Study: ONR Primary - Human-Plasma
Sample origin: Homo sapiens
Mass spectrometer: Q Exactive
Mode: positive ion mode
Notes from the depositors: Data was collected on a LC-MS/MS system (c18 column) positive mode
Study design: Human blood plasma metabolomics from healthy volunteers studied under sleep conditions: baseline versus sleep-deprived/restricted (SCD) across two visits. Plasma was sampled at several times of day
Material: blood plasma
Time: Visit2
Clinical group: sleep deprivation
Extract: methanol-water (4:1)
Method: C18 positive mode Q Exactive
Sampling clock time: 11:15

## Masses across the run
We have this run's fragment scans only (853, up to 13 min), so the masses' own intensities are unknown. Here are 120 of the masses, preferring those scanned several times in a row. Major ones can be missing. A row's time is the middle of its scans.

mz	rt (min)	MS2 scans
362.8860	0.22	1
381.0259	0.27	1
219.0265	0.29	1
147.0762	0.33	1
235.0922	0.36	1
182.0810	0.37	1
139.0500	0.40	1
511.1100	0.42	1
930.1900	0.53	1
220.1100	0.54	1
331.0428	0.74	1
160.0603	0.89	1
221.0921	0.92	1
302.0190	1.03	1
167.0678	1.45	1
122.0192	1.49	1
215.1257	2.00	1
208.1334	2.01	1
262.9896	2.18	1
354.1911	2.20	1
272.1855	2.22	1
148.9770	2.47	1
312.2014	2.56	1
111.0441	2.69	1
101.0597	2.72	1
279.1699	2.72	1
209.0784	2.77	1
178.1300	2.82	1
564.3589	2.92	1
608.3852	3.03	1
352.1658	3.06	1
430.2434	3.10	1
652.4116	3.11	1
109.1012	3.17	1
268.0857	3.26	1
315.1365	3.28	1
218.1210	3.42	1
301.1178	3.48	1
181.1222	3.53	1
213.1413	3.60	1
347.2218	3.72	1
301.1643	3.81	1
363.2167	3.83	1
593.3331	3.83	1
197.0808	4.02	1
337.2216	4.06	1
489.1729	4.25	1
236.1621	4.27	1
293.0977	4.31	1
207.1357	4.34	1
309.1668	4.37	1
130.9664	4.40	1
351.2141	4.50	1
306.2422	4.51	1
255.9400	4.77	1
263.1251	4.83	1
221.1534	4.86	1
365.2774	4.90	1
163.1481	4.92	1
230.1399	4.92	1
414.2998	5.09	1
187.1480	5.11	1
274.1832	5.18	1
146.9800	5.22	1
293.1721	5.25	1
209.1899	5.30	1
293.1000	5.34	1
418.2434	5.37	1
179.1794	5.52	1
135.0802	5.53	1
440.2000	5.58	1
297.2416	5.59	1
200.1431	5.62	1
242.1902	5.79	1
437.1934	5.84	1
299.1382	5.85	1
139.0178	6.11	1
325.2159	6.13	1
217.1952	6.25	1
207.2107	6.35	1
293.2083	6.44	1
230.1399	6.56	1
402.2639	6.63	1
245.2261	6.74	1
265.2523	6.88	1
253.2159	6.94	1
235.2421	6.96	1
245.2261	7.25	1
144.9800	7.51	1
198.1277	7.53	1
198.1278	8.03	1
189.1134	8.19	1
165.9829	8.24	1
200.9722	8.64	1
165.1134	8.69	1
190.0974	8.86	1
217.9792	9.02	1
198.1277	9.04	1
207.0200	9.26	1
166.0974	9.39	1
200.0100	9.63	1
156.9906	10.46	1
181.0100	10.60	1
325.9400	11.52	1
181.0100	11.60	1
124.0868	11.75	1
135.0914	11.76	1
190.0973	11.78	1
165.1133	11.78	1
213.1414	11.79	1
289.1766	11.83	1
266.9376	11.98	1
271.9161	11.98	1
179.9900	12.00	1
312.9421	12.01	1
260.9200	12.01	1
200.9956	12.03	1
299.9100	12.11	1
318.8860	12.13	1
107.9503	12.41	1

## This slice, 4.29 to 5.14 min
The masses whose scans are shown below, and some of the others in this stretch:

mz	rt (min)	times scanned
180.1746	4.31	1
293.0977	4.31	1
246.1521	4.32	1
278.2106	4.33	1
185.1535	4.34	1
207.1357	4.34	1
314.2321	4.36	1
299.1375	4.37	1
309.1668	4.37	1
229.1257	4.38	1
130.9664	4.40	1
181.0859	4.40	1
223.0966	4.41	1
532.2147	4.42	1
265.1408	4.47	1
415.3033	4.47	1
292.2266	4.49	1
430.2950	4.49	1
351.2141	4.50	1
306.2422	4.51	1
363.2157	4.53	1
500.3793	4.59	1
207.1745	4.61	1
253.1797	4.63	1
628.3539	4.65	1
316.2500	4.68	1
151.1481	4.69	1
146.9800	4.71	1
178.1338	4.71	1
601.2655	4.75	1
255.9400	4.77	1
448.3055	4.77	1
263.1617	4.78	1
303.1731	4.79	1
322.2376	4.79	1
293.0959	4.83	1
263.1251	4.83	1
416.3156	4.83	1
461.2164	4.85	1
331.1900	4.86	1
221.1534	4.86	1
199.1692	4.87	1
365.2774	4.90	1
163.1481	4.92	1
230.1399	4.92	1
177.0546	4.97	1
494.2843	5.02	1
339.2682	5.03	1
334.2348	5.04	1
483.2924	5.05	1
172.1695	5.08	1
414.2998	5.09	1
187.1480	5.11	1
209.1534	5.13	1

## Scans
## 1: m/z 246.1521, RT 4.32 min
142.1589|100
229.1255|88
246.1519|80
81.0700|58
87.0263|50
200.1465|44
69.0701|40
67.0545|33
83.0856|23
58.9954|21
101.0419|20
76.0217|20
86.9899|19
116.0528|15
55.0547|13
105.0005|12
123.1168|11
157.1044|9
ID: Likely 2-octyl-1,3-thiazolidine-4-carboxylic acid, CCCCCCCCC1NC(C(=O)O)CS1 (C12H23NO2S, [M+H]+). (p = 0.70). Likely class: Carboxylic acids and derivatives.
Assigned peaks:
m/z 246.1519 precursor
m/z 229.1255 C12H21O2S+ (loss of NH3)
m/z 200.1465 C11H22NS+ (loss of CH2O2)
m/z 157.1044 C9H17S+ (loss of C3H7NO2)
m/z 142.1589 C9H20N+ (loss of C3H4O2S)
m/z 123.1168 C9H15+ (loss of C3H9NO2S)
m/z 116.0528 C5H10NS+ (loss of C7H14O2)
m/z 105.0005 C3H5O2S+ (loss of C9H19N)
m/z 101.0419 C5H9S+ (loss of C7H15NO2)
m/z 87.0263 C4H7S+ (loss of C8H17NO2)
m/z 86.9899 C3H3OS+ (loss of C9H21NO)
m/z 83.0856 C6H11+ (loss of C6H13NO2S)
m/z 81.0700 C6H9+ (loss of C6H15NO2S)
m/z 76.0217 C2H6NS+ (loss of C10H18O2)
m/z 69.0701 C5H9+ (loss of C7H15NO2S)
m/z 67.0545 C5H7+ (loss of C7H17NO2S)
m/z 58.9954 C2H3S+ (loss of C10H21NO2)
m/z 55.0547 C4H7+ (loss of C8H17NO2S)
Possible structures for C12H23NO2S [M+H]+ (probability):
2-octyl-1,3-thiazolidine-4-carboxylic acid, CCCCCCCCC1NC(C(=O)O)CS1: 70%
other: 30%

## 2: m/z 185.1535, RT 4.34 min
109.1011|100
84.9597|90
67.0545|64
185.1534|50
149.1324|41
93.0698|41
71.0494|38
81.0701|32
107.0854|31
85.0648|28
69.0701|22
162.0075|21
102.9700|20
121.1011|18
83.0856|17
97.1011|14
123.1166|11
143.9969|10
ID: Ion formula C11H21O2+; adduct and structure open. (p = 1.00).
Assigned peaks:
m/z 185.1534 precursor
m/z 149.1324 C11H17+ (loss of 2 H2O)
m/z 123.1166 C9H15+ (loss of C2H6O2)
m/z 121.1011 C9H13+
m/z 109.1011 C8H13+ (loss of C3H8O2)
m/z 107.0854 C8H11+
m/z 97.1011 C7H13+ (loss of C4H8O2)
m/z 93.0698 C7H9+
m/z 85.0648 C5H9O+ (loss of C6H12O)
m/z 83.0856 C6H11+ (loss of C5H10O2)
m/z 81.0701 C6H9+ (loss of C5H12O2)
m/z 71.0494 C4H7O+ (loss of C7H14O)
m/z 69.0701 C5H9+ (loss of C6H12O2)
m/z 67.0545 C5H7+ (loss of C6H14O2)
Possible structures (probability):
undecane-2,10-dione, CC(=O)CCCCCCCC(C)=O as [M+H]+: 11%
4,6-dihydroxy-9-methyldecan-2-one, CC(=O)CC(O)CC(O)CCC(C)C as [M+H-H2O]+: 4%
other: 85%

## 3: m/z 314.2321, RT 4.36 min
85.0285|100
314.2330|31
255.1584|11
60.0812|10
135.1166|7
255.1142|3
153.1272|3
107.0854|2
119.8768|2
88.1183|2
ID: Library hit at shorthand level: CAR 10:1 | C17H32NO4 | [M]+. Belongs to acylcarnitine.
Assigned peaks:
m/z 314.2330 precursor
m/z 255.1584 C14H23O4+ (loss of C3H9N)
m/z 153.1272 C10H17O+ (loss of C7H15NO3)
m/z 135.1166 C10H15+ (loss of C7H17NO4)
m/z 85.0285 C4H5O2+
m/z 60.0812 C3H10N+

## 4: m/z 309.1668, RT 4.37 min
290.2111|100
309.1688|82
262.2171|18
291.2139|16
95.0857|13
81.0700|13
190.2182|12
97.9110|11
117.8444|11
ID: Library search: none. No confident formula. Low-mass fragments fit 95.0857 C7H11+, 81.0700 C6H9+.

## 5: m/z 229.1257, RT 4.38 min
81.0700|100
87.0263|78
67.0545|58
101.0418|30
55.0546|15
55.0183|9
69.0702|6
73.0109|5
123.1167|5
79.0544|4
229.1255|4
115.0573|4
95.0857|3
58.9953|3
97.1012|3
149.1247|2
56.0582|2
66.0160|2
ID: Appears at about the same time as scan 1, and the two masses fit one molecule, C12H23NO2S, as [M+H]+ there and [M+H-NH3]+ here. So this ion is probably C12H21O2S+.
Assigned peaks:
m/z 229.1255 precursor
m/z 123.1167 C9H15+ (loss of C3H6O2S)
m/z 101.0418 C5H9S+ (loss of C7H12O2)
m/z 87.0263 C4H7S+ (loss of C8H14O2)
m/z 81.0700 C6H9+ (loss of C6H12O2S)
m/z 79.0544 C6H7+ (loss of C6H14O2S)
m/z 73.0109 C3H5S+ (loss of C9H16O2)
m/z 69.0702 C5H9+ (loss of C7H12O2S)
m/z 67.0545 C5H7+ (loss of C7H14O2S)
m/z 55.0546 C4H7+ (loss of C8H14O2S)
m/z 55.0183 C3H3O+ (loss of C9H18OS)

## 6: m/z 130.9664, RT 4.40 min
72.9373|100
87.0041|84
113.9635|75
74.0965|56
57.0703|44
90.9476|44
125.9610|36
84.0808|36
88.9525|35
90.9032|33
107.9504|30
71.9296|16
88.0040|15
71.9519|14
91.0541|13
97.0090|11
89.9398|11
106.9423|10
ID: Likely inorganic or metal-containing ion. (p = 0.80)

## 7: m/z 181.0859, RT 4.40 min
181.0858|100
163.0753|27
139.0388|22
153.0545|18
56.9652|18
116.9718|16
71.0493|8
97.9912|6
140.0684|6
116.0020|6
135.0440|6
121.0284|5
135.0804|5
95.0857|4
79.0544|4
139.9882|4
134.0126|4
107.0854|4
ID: Ion formula C10H13O3+; adduct and structure open. (p = 1.00).
Assigned peaks:
m/z 181.0858 precursor
m/z 163.0753 C10H11O2+ (loss of H2O)
m/z 153.0545 C8H9O3+ (loss of C2H4)
m/z 139.0388 C7H7O3+ (loss of C3H6)
m/z 135.0804 C9H11O+ (loss of CH2O2)
m/z 135.0440 C8H7O2+ (loss of C2H6O)
m/z 121.0284 C7H5O2+ (loss of C3H8O)
m/z 107.0854 C8H11+ (loss of C2H2O3)
m/z 95.0857 C7H11+ (loss of C3H2O3)
m/z 79.0544 C6H7+ (loss of C4H6O3)
m/z 71.0493 C4H7O+ (loss of C6H6O2)

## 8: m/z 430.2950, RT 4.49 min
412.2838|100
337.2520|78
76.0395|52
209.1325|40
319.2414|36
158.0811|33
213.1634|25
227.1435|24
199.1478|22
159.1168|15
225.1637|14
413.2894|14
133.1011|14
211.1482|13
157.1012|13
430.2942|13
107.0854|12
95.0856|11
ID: Putatively glycocholic acid (C26H43NO6, [M+H-2H2O]+): CC(CCC(=O)NCC(=O)O)C1CCC2C3C(O)CC4CC(O)CCC4(C)C3CC(O)C12C. Belongs to Lipids and lipid-like molecules / Steroids and steroid derivatives.
Assigned peaks:
m/z 430.2942 precursor
m/z 412.2838 C26H38NO3+ (loss of H2O)
m/z 337.2520 C24H33O+ (loss of C2H7NO3)
m/z 319.2414 C24H31+
m/z 227.1435 C16H19O+
m/z 225.1637 C17H21+
m/z 213.1634 C16H21+
m/z 211.1482 C16H19+
m/z 209.1325 C16H17+
m/z 199.1478 C15H19+
m/z 159.1168 C12H15+
m/z 158.0811 C7H12NO3+ (*C(C)CCC(=O)NCC(=O)O)
m/z 157.1012 C12H13+
m/z 133.1011 C10H13+
m/z 107.0854 C8H11+
m/z 95.0856 C7H11+
m/z 76.0395 C2H6NO2+

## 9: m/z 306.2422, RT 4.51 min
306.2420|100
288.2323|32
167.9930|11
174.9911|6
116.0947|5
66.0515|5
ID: Ion formula C19H32NO2+; adduct and structure open. (p = 0.97).
Assigned peaks:
m/z 306.2420 precursor
m/z 288.2323 C19H30NO+ (loss of H2O)

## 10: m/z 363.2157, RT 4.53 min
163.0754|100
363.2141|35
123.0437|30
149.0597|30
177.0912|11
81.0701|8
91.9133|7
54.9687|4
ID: Ion formula C21H31O5+; adduct and structure open. (p = 1.00).
Assigned peaks:
m/z 363.2141 precursor
m/z 177.0912 C11H13O2+ (loss of C10H18O3)
m/z 163.0754 C10H11O2+
m/z 149.0597 C9H9O2+
m/z 123.0437 C7H7O2+
m/z 81.0701 C6H9+

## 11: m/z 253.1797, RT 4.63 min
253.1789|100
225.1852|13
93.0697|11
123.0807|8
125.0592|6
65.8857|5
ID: Ion formula C15H25O3+; adduct and structure open. (p = 0.99).
Assigned peaks:
m/z 253.1789 precursor
m/z 225.1852 C14H25O2+ (loss of CO)
m/z 125.0592 C7H9O2+ (loss of C8H16O)
m/z 123.0807 C8H11O+ (loss of C7H14O2)
m/z 93.0697 C7H9+ (loss of C8H16O3)
Possible structures for C15H24O3 [M+H]+ (probability):
CCC(C)OC=C1C(=O)C2(C)CCC1C(C)(C)O2: 11%
CC(C)(CO)C(=O)OCC1=CCC2CC1C2(C)C: 3%
other: 86%

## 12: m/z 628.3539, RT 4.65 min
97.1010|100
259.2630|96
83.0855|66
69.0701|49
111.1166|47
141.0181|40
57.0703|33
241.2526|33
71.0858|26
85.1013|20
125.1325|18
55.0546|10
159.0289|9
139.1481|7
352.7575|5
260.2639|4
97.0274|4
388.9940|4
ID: C28H54NO14+; most likely C28H50O14 as [M+NH4]+. No structure assigned. (p = 0.98). Likely class: Fatty Acyls.
Assigned peaks:
m/z 259.2630 C16H35O2+
m/z 241.2526 C16H33O+
m/z 159.0289 C6H7O5+
m/z 141.0181 C6H5O4+
m/z 139.1481 C10H19+
m/z 125.1325 C9H17+
m/z 111.1166 C8H15+
m/z 97.1010 C7H13+
m/z 97.0274 C5H5O2+
m/z 85.1013 C6H13+
m/z 83.0855 C6H11+
m/z 71.0858 C5H11+
m/z 69.0701 C5H9+
m/z 57.0703 C4H9+
m/z 55.0546 C4H7+

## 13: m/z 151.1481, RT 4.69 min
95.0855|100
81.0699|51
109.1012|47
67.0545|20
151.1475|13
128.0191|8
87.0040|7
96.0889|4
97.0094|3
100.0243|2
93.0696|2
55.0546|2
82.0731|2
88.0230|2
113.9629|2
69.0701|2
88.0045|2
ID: Ion formula C11H19+; adduct and structure open. (p = 1.00).
Assigned peaks:
m/z 151.1475 precursor
m/z 109.1012 C8H13+ (loss of C3H6)
m/z 95.0855 C7H11+ (loss of C4H8)
m/z 81.0699 C6H9+ (loss of C5H10)
m/z 67.0545 C5H7+ (loss of C6H12)

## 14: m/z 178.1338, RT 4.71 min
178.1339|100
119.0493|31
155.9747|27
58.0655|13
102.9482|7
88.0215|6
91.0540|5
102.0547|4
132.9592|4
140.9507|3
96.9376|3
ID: Best ion formula, uncertain: C10H16N3+. This spectrum alone may not be enough to confirm it.

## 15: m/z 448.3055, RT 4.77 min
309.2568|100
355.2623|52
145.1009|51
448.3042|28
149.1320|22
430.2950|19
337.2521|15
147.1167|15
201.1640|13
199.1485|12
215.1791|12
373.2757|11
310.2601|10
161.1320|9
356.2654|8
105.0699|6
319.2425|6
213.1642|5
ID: Ion formula C26H42NO5+; adduct and structure open. (p = 1.00). Likely class: Steroids and steroid derivatives.
Assigned peaks:
m/z 448.3042 precursor
m/z 430.2950 C26H40NO4+ (loss of H2O)
m/z 355.2623 C24H35O2+ (loss of C2H7NO3)
m/z 337.2521 C24H33O+
m/z 319.2425 C24H31+
m/z 309.2568 C23H33+ (loss of C3H9NO5)
m/z 215.1791 C16H23+
m/z 213.1642 C16H21+
m/z 201.1640 C15H21+
m/z 199.1485 C15H19+
m/z 161.1320 C12H17+
m/z 149.1320 C11H17+
m/z 147.1167 C11H15+
m/z 145.1009 C11H13+
m/z 105.0699 C8H9+

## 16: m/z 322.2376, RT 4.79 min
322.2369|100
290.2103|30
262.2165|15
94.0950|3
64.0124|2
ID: C19H32NO3+; most likely C19H31NO3 as [M+H]+. No structure assigned. (p = 0.90).
Assigned peaks:
m/z 322.2369 precursor
m/z 290.2103 C18H28NO2+ (loss of CH4O)
m/z 262.2165 C17H28NO+ (loss of C2H4O2)
Possible structures for C19H31NO3 [M+H]+ (probability):
COC(=O)CC1(CN2CC3(CCCCC3)CC2=O)CCCCC1 (in silico): 9%
methyl 12-(4-hydroxyanilino)dodecanoate, COC(=O)CCCCCCCCCCCNc1ccc(O)cc1: 4%
N-(4-butoxyphenyl)-2-methoxy-2-methylheptanamide, CCCCCC(C)(OC)C(=O)Nc1ccc(OCCCC)cc1: 3%
other: 84%

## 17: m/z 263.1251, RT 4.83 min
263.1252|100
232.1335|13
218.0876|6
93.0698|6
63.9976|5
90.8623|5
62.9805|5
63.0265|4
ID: Best ion formula, uncertain: C13H20NaO4+. This ion alone may not settle the call.

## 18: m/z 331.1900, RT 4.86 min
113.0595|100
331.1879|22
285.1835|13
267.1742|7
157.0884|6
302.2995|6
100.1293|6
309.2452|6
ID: C20H27O4+; most likely C20H26O4 as [M+H]+. No structure assigned. (p = 0.73).
Assigned peaks:
m/z 331.1879 precursor
m/z 267.1742 C19H23O+ (loss of CH2O2 + H2O)
m/z 113.0595 C6H9O2+

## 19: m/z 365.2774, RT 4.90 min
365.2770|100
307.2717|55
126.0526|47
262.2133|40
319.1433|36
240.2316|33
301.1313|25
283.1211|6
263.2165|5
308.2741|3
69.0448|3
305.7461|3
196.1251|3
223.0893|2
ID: [M+Na]+ of C19H38N2O3: Lauramidopropyl betaine, CCCCCCCCCCCC(=O)NCCC[N+](C)(C)CC(=O)[O-], or an isomer much like it. (p = 0.90). Likely class: Carboxylic acids and derivatives.
Assigned peaks:
m/z 365.2770 precursor
m/z 307.2717 C17H36N2NaO+ (loss of C2H2O2)
m/z 262.2133 C15H29NNaO+ (loss of C4H9NO2)
m/z 240.2316 C15H30NO+ (loss of C4H8NNaO2)
m/z 126.0526 C4H9NNaO2+
m/z 69.0448 C3H5N2+

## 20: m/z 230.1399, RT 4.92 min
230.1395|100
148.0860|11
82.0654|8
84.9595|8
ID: C12H16N5+; most likely C12H15N5 as [M+H]+. No structure assigned. A better scan would help confirm this. (p = 0.87).
Assigned peaks:
m/z 230.1395 precursor
m/z 148.0860 C8H10N3+ (loss of C4H6N2)
m/z 82.0654 C5H8N+ (loss of C7H8N4)
Possible structures for C12H15N5 [M+H]+ (probability):
Cc1cc(Nc2nc(C)cc(C)n2)nc(C)n1 (in silico): 5%
Cc1cc(C)nc(Nc2nc(C)cc(C)n2)n1: 5%
Cc1cc(Nc2cc(C)nc(C)n2)nc(C)n1: 4%
other: 86%

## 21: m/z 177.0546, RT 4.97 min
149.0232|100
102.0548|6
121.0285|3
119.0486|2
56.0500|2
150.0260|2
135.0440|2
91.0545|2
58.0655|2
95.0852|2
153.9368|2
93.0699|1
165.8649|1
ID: Ion formula C10H9O3+; adduct and structure open. (p = 0.96).
Assigned peaks:
m/z 149.0232 C8H5O3+ (loss of C2H4)

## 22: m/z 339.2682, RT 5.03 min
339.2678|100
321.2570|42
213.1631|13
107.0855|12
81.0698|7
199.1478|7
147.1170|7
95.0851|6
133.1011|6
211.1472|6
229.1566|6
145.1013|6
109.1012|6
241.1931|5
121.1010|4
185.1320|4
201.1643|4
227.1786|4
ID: Best ion formula, uncertain: C24H35O+. (p = 0.89).
Assigned peaks:
m/z 339.2678 precursor
m/z 321.2570 C24H33+ (loss of H2O)
m/z 227.1786 C17H23+ (loss of C7H12O)
m/z 213.1631 C16H21+ (loss of C8H14O)
m/z 211.1472 C16H19+ (loss of C8H16O)
m/z 201.1643 C15H21+ (loss of C9H14O)
m/z 199.1478 C15H19+ (loss of C9H16O)
m/z 185.1320 C14H17+ (loss of C10H18O)
m/z 147.1170 C11H15+ (loss of C13H20O)
m/z 145.1013 C11H13+ (loss of C13H22O)
m/z 133.1011 C10H13+
m/z 121.1010 C9H13+
m/z 109.1012 C8H13+
m/z 107.0855 C8H11+
m/z 95.0851 C7H11+
m/z 81.0698 C6H9+

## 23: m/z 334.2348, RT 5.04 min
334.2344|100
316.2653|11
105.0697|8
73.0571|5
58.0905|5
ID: Best ion formula, uncertain: C18H33NNaO3+. This ion alone may not settle the call.

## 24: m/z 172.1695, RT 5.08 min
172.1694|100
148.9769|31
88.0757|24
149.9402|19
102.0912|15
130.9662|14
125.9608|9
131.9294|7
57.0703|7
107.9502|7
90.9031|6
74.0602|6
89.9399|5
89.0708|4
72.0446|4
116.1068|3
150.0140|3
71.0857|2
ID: C10H22NO+; most likely C10H21NO as [M+H]+. No structure assigned.

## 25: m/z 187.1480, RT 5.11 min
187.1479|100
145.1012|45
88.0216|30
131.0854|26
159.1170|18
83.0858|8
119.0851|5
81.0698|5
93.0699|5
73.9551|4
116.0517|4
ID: Ion formula C14H19+; adduct and structure open. (p = 1.00).
Assigned peaks:
m/z 187.1479 precursor
m/z 159.1170 C12H15+ (loss of C2H4)
m/z 145.1012 C11H13+ (loss of C3H6)
m/z 131.0854 C10H11+ (loss of C4H8)
m/z 119.0851 C9H11+ (loss of C5H8)
m/z 93.0699 C7H9+ (loss of C7H10)
m/z 83.0858 C6H11+ (loss of C8H8)
m/z 81.0698 C6H9+ (loss of C8H10)

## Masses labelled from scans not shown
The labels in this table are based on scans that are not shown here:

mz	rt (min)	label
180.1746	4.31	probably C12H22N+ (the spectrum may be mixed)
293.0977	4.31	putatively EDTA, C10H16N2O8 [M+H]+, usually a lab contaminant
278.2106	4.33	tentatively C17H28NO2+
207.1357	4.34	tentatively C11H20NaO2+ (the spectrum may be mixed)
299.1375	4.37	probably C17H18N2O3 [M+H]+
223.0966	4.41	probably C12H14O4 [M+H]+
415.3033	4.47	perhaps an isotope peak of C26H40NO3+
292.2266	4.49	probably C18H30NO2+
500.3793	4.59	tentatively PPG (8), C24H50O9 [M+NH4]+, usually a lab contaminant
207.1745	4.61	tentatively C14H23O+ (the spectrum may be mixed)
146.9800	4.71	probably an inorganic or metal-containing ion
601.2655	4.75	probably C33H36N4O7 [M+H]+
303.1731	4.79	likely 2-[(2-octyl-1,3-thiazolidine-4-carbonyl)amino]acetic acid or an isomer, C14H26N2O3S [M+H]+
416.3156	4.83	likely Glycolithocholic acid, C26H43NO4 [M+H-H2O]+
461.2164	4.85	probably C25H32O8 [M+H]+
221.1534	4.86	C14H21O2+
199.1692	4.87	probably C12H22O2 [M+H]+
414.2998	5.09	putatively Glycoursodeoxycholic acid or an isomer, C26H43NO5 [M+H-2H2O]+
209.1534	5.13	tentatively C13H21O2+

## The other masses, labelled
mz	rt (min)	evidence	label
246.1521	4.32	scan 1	likely 2-octyl-1,3-thiazolidine-4-carboxylic acid, C12H23NO2S [M+H]+
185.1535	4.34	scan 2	C11H21O2+
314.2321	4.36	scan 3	putatively CAR 10:1, C17H32NO4 [M]+
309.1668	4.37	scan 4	no label
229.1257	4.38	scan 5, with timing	probably [M+H-NH3]+ of the molecule that gives 246.1521 (likely 2-octyl-1,3-thiazolidine-4-carboxylic acid)
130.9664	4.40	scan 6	probably an inorganic or metal-containing ion
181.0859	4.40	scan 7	C10H13O3+
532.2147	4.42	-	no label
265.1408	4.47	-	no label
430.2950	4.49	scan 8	putatively glycocholic acid, C26H43NO6 [M+H-2H2O]+
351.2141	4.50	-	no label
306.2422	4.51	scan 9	C19H32NO2+
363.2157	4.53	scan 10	C21H31O5+
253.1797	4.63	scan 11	C15H25O3+
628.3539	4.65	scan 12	probably C28H50O14 [M+NH4]+
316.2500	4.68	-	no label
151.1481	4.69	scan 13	C11H19+
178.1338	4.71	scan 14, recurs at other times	tentatively C10H16N3+ (perhaps background, or a peak's tail)
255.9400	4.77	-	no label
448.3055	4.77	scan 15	C26H42NO5+
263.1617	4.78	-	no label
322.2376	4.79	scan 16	probably C19H31NO3 [M+H]+
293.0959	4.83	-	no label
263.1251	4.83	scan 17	tentatively C13H20NaO4+
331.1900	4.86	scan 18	probably C20H26O4 [M+H]+
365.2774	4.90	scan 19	Lauramidopropyl betaine or an isomer, C19H38N2O3 [M+Na]+, usually a lab contaminant
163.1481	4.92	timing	probably [M+H-2H2O]+ of the molecule that gives 199.1692 (C12H22O2)
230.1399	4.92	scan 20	probably C12H15N5 [M+H]+
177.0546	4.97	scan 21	C10H9O3+
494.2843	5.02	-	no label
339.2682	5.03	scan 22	tentatively C24H35O+
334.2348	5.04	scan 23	tentatively C18H33NNaO3+
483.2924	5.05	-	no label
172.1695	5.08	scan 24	probably C10H21NO [M+H]+
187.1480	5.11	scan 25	C14H19+

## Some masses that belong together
- At 4.32 min, 2 masses probably come from one molecule, likely 2-octyl-1,3-thiazolidine-4-carboxylic acid (C12H23NO2S): 246.1521 [M+H]+ and 229.1257 [M+H-NH3]+.
- At 4.87 min, 2 masses probably come from one molecule, C12H22O2: 199.1692 [M+H]+ and 163.1481 [M+H-2H2O]+.